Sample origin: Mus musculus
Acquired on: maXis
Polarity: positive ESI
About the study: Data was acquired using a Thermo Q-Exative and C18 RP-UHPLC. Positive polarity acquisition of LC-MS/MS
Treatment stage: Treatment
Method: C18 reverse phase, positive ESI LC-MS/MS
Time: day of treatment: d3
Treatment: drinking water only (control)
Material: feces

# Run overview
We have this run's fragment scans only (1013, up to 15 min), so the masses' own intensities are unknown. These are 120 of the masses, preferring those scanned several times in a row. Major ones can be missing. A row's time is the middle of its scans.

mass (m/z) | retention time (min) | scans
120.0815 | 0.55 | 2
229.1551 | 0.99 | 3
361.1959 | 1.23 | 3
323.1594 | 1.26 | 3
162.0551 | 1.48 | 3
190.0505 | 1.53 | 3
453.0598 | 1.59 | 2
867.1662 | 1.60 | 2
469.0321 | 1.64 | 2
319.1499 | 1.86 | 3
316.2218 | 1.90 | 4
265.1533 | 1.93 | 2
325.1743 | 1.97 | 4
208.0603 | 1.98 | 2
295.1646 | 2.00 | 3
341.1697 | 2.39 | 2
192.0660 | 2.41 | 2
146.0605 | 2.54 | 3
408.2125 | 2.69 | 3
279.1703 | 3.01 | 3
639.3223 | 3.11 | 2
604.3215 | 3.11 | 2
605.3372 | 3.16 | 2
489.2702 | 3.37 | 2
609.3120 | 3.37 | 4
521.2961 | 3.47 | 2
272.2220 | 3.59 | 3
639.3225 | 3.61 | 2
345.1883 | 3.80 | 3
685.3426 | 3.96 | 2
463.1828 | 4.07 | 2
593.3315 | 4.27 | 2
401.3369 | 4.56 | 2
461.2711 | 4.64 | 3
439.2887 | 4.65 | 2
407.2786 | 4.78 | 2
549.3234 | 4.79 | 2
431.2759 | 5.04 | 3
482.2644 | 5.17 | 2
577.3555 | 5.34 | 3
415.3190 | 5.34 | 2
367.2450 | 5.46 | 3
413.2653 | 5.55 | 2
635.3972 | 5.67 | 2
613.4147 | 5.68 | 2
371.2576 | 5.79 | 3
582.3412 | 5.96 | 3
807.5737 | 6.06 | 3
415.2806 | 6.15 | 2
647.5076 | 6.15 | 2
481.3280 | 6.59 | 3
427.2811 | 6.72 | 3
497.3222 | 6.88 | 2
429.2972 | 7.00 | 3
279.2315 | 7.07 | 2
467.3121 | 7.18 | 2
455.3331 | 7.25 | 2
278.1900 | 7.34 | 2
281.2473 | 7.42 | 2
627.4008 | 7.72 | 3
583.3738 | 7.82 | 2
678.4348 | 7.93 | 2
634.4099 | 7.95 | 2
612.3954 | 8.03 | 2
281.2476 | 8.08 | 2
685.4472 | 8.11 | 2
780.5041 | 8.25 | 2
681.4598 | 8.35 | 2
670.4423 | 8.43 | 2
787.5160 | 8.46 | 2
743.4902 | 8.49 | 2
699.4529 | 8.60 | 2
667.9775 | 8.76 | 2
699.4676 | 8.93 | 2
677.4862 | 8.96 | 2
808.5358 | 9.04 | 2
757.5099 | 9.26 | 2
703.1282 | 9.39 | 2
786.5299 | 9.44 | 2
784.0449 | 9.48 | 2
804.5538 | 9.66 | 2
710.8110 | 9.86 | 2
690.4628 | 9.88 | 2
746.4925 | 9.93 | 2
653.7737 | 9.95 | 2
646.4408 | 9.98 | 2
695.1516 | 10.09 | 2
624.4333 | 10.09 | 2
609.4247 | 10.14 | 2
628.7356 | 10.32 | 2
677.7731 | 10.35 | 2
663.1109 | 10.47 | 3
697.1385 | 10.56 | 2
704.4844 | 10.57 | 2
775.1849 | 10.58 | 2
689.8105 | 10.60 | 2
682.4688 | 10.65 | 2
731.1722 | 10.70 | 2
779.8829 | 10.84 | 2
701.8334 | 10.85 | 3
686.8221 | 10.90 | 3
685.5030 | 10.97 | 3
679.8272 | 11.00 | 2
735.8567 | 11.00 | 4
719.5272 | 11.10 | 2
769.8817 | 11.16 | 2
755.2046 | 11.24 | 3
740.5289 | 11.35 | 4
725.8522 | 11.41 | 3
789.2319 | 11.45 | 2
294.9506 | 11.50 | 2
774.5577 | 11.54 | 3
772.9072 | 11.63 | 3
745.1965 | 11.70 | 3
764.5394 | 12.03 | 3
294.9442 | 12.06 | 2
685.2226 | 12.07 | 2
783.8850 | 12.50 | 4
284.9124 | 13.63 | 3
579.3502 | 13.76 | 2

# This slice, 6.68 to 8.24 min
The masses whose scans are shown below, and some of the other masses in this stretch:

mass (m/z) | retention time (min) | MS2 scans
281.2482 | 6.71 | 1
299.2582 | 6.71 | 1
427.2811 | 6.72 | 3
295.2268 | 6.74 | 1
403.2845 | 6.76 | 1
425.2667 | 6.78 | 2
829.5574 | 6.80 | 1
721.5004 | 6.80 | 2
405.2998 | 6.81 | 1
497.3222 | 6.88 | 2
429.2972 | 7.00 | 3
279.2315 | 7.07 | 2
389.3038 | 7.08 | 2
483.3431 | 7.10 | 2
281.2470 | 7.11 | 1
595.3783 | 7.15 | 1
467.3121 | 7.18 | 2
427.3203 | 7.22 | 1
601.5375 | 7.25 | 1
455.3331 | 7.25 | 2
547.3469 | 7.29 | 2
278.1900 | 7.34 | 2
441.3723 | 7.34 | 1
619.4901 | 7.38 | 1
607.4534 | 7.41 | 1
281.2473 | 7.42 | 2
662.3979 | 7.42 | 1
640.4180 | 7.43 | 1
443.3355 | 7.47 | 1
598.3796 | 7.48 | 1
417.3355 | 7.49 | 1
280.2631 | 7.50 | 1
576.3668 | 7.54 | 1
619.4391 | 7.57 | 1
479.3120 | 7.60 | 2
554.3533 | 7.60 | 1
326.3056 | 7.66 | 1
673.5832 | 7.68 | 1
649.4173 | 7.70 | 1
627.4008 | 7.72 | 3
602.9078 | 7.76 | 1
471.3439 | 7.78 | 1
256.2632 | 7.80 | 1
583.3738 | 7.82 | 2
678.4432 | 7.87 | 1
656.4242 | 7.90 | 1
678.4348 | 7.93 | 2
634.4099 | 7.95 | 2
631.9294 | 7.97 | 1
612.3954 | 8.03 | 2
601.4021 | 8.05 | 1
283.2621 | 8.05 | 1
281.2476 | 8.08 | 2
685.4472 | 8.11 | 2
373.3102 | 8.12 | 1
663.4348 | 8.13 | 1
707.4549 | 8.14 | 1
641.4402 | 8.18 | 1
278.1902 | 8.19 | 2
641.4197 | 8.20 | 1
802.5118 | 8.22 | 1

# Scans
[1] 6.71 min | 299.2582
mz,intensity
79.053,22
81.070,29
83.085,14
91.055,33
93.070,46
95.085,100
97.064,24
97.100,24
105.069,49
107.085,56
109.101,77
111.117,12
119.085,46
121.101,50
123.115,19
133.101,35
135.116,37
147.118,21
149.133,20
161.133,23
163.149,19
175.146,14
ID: Assigned product ions: 121.101 C9H13+, 109.101 C8H13+, 107.085 C8H11+, 95.085 C7H11+. The ion is C18H35O3+. Likely class: Fatty Acyls.

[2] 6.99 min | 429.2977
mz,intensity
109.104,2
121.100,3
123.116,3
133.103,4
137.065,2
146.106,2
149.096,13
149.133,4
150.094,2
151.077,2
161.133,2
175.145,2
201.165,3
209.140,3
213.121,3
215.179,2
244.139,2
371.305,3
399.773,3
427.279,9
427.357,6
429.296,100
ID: Best ion formula, uncertain: C27H41O4+. A better scan would help confirm this.

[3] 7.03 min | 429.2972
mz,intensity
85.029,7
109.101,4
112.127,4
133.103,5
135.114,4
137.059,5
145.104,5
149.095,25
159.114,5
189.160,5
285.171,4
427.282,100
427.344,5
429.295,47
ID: Best ion formula, uncertain: C25H42NaO4+.

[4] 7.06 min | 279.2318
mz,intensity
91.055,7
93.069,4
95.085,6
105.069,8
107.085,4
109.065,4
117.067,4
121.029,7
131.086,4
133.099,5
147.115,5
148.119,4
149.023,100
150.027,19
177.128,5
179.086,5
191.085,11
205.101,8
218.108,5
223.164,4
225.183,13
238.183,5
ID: Assigned ions: 225.183 C14H25O2+, 105.069 C8H9+, 91.055 C7H7+. Best ion formula, uncertain: C18H31O2+. Much of the strong signal is not assigned to this ion.

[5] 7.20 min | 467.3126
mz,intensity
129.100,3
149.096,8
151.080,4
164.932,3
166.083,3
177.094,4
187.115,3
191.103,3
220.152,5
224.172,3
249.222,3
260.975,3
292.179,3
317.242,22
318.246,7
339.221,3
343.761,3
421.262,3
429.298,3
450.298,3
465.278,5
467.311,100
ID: Fragments with one fitting formula: 149.096 C10H13O+.

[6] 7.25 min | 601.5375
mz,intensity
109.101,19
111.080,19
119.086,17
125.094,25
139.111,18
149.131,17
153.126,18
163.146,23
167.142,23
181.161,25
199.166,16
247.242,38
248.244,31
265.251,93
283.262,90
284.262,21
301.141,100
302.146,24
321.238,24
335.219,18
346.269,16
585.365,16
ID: Assigned product ions: 283.262 C18H35O2+, 265.251 C18H33O+. Best ion formula, uncertain: C36H73O6+.

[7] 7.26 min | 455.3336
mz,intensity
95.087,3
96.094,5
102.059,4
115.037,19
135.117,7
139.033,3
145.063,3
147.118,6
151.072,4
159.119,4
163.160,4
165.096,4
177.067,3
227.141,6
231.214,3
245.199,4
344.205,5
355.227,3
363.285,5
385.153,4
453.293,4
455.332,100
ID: Best ion formula, uncertain: C24H48NaO6+.

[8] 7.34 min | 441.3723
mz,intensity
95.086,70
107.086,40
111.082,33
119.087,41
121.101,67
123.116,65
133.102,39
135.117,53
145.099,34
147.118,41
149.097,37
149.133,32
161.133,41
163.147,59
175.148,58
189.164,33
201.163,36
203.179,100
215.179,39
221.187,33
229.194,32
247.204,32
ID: The ion is C30H49O2+. Likely class: Prenol lipids.

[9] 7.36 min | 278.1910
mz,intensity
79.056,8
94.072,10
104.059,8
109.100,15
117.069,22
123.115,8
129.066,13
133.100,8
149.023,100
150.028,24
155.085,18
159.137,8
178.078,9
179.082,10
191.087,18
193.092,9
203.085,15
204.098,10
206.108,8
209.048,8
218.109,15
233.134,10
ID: Neutral losses: C2H7N to 233.134. Assigned ions: 191.087 C15H11+, 155.085 C12H11+, 117.069 C9H9+. Best ion formula, uncertain: C20H24N+. Much of the strong signal is not assigned to this ion.

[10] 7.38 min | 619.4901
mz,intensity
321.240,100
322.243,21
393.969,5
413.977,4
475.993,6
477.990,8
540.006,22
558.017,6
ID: The ion is C36H68NaO6+.

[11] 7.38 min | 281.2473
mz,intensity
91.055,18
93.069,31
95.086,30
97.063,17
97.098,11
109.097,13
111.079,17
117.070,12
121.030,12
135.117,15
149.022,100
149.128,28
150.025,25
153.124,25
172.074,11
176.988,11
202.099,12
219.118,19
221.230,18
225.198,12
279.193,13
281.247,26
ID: Fragment formulas: 95.086 C7H11+, 93.069 C7H9+, 91.055 C7H7+. Best ion formula, uncertain: C18H33O2+. Much of the strong signal is not assigned to this ion.

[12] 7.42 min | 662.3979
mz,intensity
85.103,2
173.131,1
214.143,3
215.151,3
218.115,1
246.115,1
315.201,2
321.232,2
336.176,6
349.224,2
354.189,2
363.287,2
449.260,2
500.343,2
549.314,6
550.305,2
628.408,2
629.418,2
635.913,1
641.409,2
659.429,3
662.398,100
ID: Peaks explained: 550.305 C26H45N3NaO8+, 500.343 C27H47N3NaO4+, 321.232 C22H29N2+, 215.151 C12H20N2Na+, 214.143 C11H20NO3+, 173.131 C13H17+. Enniatin B, CC(C)C1OC(=O)C(C(C)C)N(C)C(=O)C(C(C)C)OC(=O)C(C(C)C)N(C)C(=O)C(C(C)C)OC(=O)C(C(C)C)N(C)C1=O or a close isomer (C33H57N3O9, [M+Na]+). Likely class: Peptidomimetics.
Ranked candidates for C33H57N3O9 [M+Na]+:
  Enniatin B, CC(C)C1OC(=O)C(C(C)C)N(C)C(=O)C(C(C)C)OC(=O)C(C(C)C)N(C)C(=O)C(C(C)C)OC(=O)C(C(C)C)N(C)C1=O 0.38
  CCC(C)C1OC(=O)C(C(C)C)N(C)C(=O)C(C(C)C)OC(=O)C(C(C)C)N(C)C(=O)C(C(C)C)OC(=O)C(C(C)C)NC1=O 0.06
  CCC(C)C1OC(=O)C(C(C)C)N(C)C(=O)C(C(C)C)OC(=O)C(C(C)C)NC(=O)C(C(C)C)OC(=O)C(C(C)C)N(C)C1=O 0.06
  CCC(C)C1C(=O)OC(C(C)C)C(=O)N(C)C(CC)C(=O)OC(C(C)C)C(=O)N(C)C(C(C)C)C(=O)OC(C(C)C)C(=O)N1C (in silico) 0.04
  CCC1C(=O)OC(C(C)C)C(=O)N(C)C(C(C)C)C(=O)OC(C(C)C)C(=O)N(C)C(CC(C)C)C(=O)OC(C(C)C)C(=O)N1C (in silico) 0.03
  something else 0.43

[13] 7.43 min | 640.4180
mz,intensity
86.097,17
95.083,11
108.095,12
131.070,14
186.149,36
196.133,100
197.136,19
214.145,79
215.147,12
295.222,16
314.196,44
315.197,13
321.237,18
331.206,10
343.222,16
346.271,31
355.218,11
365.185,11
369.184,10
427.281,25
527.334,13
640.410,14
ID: Appears at about the same time as scan 12, and the two masses fit one molecule, C33H57N3O9, as [M+Na]+ there and [M+H]+ here. Fragments: 214.145 C11H20NO3+, 196.133 C11H18NO2+. [M+H]+ of C33H57N3O9, probably Enniatin B, CC(C)C1OC(=O)C(C(C)C)N(C)C(=O)C(C(C)C)OC(=O)C(C(C)C)N(C)C(=O)C(C(C)C)OC(=O)C(C(C)C)N(C)C1=O. Likely class: Peptidomimetics.
Ranked candidates for C33H57N3O9 [M+H]+:
  Enniatin B, CC(C)C1OC(=O)C(C(C)C)N(C)C(=O)C(C(C)C)OC(=O)C(C(C)C)N(C)C(=O)C(C(C)C)OC(=O)C(C(C)C)N(C)C1=O 0.81
  CCCC1OC(=O)C(C(C)C)N(C)C(=O)C(CCC)OC(=O)C(C(C)C)N(C)C(=O)C(CCC)OC(=O)C(C(C)C)N(C)C1=O 0.04
  something else 0.15

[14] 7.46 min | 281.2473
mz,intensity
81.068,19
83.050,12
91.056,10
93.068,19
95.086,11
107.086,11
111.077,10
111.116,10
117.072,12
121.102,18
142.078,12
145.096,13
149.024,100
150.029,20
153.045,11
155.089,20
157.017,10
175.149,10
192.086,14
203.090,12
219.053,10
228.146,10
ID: Best ion formula, uncertain: C18H33O2+. Much of the strong signal is not assigned to this ion.

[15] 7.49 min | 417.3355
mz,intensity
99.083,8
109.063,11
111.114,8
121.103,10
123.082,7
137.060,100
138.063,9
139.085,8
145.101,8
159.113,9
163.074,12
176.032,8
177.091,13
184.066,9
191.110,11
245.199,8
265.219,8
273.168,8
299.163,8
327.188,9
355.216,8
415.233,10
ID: Assigned product ions: 177.091 C11H13O2+, 137.060 C8H9O2+, 109.063 C7H9O+. The ion is C27H45O3+.

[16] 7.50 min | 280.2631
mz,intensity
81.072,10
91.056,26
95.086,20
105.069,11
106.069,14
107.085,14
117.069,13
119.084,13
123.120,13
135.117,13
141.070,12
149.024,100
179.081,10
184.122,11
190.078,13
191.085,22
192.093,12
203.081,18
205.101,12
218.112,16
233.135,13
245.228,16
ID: Peaks explained: 135.117 C10H15+, 107.085 C8H11+, 95.086 C7H11+. Best ion formula, uncertain: C18H34NO+. Much of the strong signal is not assigned to this ion.

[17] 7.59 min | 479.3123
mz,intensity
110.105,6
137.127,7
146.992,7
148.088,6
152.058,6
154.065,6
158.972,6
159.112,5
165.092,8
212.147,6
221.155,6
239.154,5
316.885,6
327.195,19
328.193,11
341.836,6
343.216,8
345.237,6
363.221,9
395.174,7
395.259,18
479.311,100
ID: Best ion formula, uncertain: C29H44NaO4+. A better scan would help confirm this.

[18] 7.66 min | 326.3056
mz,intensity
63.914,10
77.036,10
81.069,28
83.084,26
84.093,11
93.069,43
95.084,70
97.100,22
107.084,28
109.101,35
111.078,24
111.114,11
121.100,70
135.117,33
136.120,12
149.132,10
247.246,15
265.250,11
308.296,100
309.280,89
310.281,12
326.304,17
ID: Neutral losses: NH3 to 309.280, H2O to 308.296. Tentatively the lipid NAE 18:1 (C20H39NO2, [M+H]+).

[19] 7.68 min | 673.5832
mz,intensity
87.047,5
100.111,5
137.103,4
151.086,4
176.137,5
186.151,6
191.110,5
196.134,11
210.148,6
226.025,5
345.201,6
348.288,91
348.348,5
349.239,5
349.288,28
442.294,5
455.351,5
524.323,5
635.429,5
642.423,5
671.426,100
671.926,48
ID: Appears at about the same time as scan 18, and the two masses fit one molecule, C20H39NO2, as [M+H]+ there and [2M+Na]+ here. The ion is then C40H78N2NaO4+.

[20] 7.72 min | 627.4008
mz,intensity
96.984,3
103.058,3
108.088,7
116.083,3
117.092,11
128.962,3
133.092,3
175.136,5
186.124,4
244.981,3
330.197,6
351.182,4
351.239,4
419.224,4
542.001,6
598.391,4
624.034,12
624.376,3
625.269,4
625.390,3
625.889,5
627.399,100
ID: Fragments with one fitting formula: 117.092 C6H13O2+.

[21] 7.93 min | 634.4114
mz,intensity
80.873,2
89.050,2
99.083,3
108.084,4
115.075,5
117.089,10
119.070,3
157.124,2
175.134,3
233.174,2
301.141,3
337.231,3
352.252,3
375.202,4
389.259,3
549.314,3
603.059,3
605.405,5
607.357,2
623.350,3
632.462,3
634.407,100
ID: Fragments with one fitting formula: 119.070 C5H11O3+.

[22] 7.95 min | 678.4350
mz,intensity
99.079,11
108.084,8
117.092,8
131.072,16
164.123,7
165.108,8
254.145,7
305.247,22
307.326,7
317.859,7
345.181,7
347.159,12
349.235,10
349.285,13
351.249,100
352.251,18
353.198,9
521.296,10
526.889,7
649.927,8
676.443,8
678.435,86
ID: Fragments with one fitting formula: 117.092 C6H13O2+.

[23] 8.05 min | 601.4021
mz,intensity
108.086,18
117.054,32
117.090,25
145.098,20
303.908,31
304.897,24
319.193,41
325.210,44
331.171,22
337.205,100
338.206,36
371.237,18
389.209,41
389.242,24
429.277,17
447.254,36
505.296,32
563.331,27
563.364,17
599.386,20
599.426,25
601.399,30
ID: Fragments with one fitting formula: 117.054 C5H9O3+.

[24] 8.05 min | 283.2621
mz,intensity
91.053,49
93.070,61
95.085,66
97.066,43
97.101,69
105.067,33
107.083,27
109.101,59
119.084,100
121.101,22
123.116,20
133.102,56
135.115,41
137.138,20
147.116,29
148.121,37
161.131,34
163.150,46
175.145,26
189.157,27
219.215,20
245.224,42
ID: Fragments: 97.101 C7H13+, 95.085 C7H11+, 93.070 C7H9+. The ion is C18H35O2+.

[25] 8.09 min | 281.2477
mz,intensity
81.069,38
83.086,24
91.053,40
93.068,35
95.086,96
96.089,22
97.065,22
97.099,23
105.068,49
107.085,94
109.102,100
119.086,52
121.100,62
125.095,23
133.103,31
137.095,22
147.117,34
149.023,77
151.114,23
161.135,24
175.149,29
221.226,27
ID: Neutral losses: C2H4O2 to 221.226. Tentatively the lipid FA 18:2 (C18H32O2, [M+H]+).

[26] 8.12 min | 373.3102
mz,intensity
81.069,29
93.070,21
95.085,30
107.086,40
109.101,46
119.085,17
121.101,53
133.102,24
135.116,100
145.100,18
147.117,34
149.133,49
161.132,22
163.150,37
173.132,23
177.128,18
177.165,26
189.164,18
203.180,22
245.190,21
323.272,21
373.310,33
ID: The ion is C25H41O2+. Likely class: Steroids and steroid derivatives.
Ranked candidates:
  COC(=O)CCC(C)C1CCC2C3CCC4CC(O)CCC4(C)C3CCC12C as [M+H-H2O]+ 0.38
  COC(=O)CCC(C)C1CCC2C3CCC4CCCCC4(C)C3=CCC12C as [M+H]+ 0.07
  COC(=O)CCC(C)C1CCC2C3CCC4CCC(O)CC4(C)C3CCC12C as [M+H-H2O]+ 0.03
  CC(CCC(=O)OCO)C1CCC2C3CCC4CCCCC4(C)C3CCC12C as [M+H-H2O]+ 0.03
  COC(=O)CCC(C)C1CCC2C3CCC4(O)CCCCC4(C)C3CCC12C as [M+H-H2O]+ 0.03
  something else 0.46

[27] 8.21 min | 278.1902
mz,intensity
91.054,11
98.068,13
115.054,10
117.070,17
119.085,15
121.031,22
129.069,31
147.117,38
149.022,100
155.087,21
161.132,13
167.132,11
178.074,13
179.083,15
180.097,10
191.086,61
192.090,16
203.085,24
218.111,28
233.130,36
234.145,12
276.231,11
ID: The ion is C20H24N+. Much of the strong signal is not assigned to this ion.

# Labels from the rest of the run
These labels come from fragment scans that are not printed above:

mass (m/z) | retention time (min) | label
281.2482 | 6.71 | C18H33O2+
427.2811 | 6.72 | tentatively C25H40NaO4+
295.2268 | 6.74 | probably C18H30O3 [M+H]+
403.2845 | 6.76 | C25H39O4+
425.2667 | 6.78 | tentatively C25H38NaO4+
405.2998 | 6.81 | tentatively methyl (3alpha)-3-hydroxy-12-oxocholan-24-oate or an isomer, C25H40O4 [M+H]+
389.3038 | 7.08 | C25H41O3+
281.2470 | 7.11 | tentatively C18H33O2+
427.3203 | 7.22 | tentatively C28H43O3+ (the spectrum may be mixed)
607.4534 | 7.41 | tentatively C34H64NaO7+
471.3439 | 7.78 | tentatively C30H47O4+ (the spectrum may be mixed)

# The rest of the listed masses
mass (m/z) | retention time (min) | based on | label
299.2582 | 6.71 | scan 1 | C18H35O3+
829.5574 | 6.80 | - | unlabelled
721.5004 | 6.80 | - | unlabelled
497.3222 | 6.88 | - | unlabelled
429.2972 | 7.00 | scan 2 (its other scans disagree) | tentatively C27H41O4+
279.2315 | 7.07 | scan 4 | tentatively C18H31O2+ (the spectrum may be mixed)
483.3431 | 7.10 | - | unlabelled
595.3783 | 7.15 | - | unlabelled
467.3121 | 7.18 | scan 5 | unlabelled
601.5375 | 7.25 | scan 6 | tentatively C36H73O6+
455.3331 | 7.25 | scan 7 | tentatively C24H48NaO6+
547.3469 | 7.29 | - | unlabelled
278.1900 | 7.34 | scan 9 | tentatively C20H24N+ (the spectrum may be mixed)
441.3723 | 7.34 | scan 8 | C30H49O2+
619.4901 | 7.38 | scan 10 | C36H68NaO6+
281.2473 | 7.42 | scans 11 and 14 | tentatively C18H33O2+ (the spectrum may be mixed)
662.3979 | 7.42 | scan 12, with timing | probably [M+Na]+ of the molecule that gives 640.4180 (likely Enniatin B)
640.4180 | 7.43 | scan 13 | likely Enniatin B, C33H57N3O9 [M+H]+
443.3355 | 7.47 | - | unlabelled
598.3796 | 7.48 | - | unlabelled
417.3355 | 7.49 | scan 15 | C27H45O3+
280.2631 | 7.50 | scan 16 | tentatively C18H34NO+ (the spectrum may be mixed)
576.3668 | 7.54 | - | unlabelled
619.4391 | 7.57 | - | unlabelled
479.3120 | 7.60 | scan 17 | tentatively C29H44NaO4+
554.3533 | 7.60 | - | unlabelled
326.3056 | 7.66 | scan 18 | tentatively NAE 18:1, C20H39NO2 [M+H]+
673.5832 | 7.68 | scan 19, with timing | probably [2M+Na]+ of the molecule that gives 326.3056 (tentatively NAE 18:1)
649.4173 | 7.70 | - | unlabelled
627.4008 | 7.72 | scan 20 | unlabelled
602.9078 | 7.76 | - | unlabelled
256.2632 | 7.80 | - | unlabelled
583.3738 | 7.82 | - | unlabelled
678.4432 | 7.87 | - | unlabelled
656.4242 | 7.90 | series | probably a PEG-type polymer or detergent, one of a series with steps of C2H4O
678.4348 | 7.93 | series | probably a PEG-type polymer or detergent, one of a series with steps of C2H4O
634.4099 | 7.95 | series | probably a PEG-type polymer or detergent, one of a series with steps of C2H4O
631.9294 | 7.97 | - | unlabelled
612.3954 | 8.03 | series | probably a PEG-type polymer or detergent, one of a series with steps of C2H4O
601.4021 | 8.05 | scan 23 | unlabelled
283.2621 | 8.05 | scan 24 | probably C18H35O2+
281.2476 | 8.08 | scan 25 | tentatively FA 18:2, C18H32O2 [M+H]+
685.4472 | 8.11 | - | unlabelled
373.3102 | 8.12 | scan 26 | C25H41O2+
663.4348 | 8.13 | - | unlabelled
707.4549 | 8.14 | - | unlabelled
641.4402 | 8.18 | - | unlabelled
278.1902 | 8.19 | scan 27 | probably C20H24N+ (the spectrum may be mixed)
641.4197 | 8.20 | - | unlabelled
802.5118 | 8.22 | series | probably a PEG-type polymer or detergent, one of a series with steps of C2H4O

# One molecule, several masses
- At 7.43 min, 2 masses probably come from one molecule, likely Enniatin B (C33H57N3O9): 640.4180 [M+H]+ and 662.3979 [M+Na]+.
- At 7.66 min, 2 masses probably come from one molecule, tentatively NAE 18:1 (C20H39NO2): 326.3056 [M+H]+ and 673.5832 [2M+Na]+.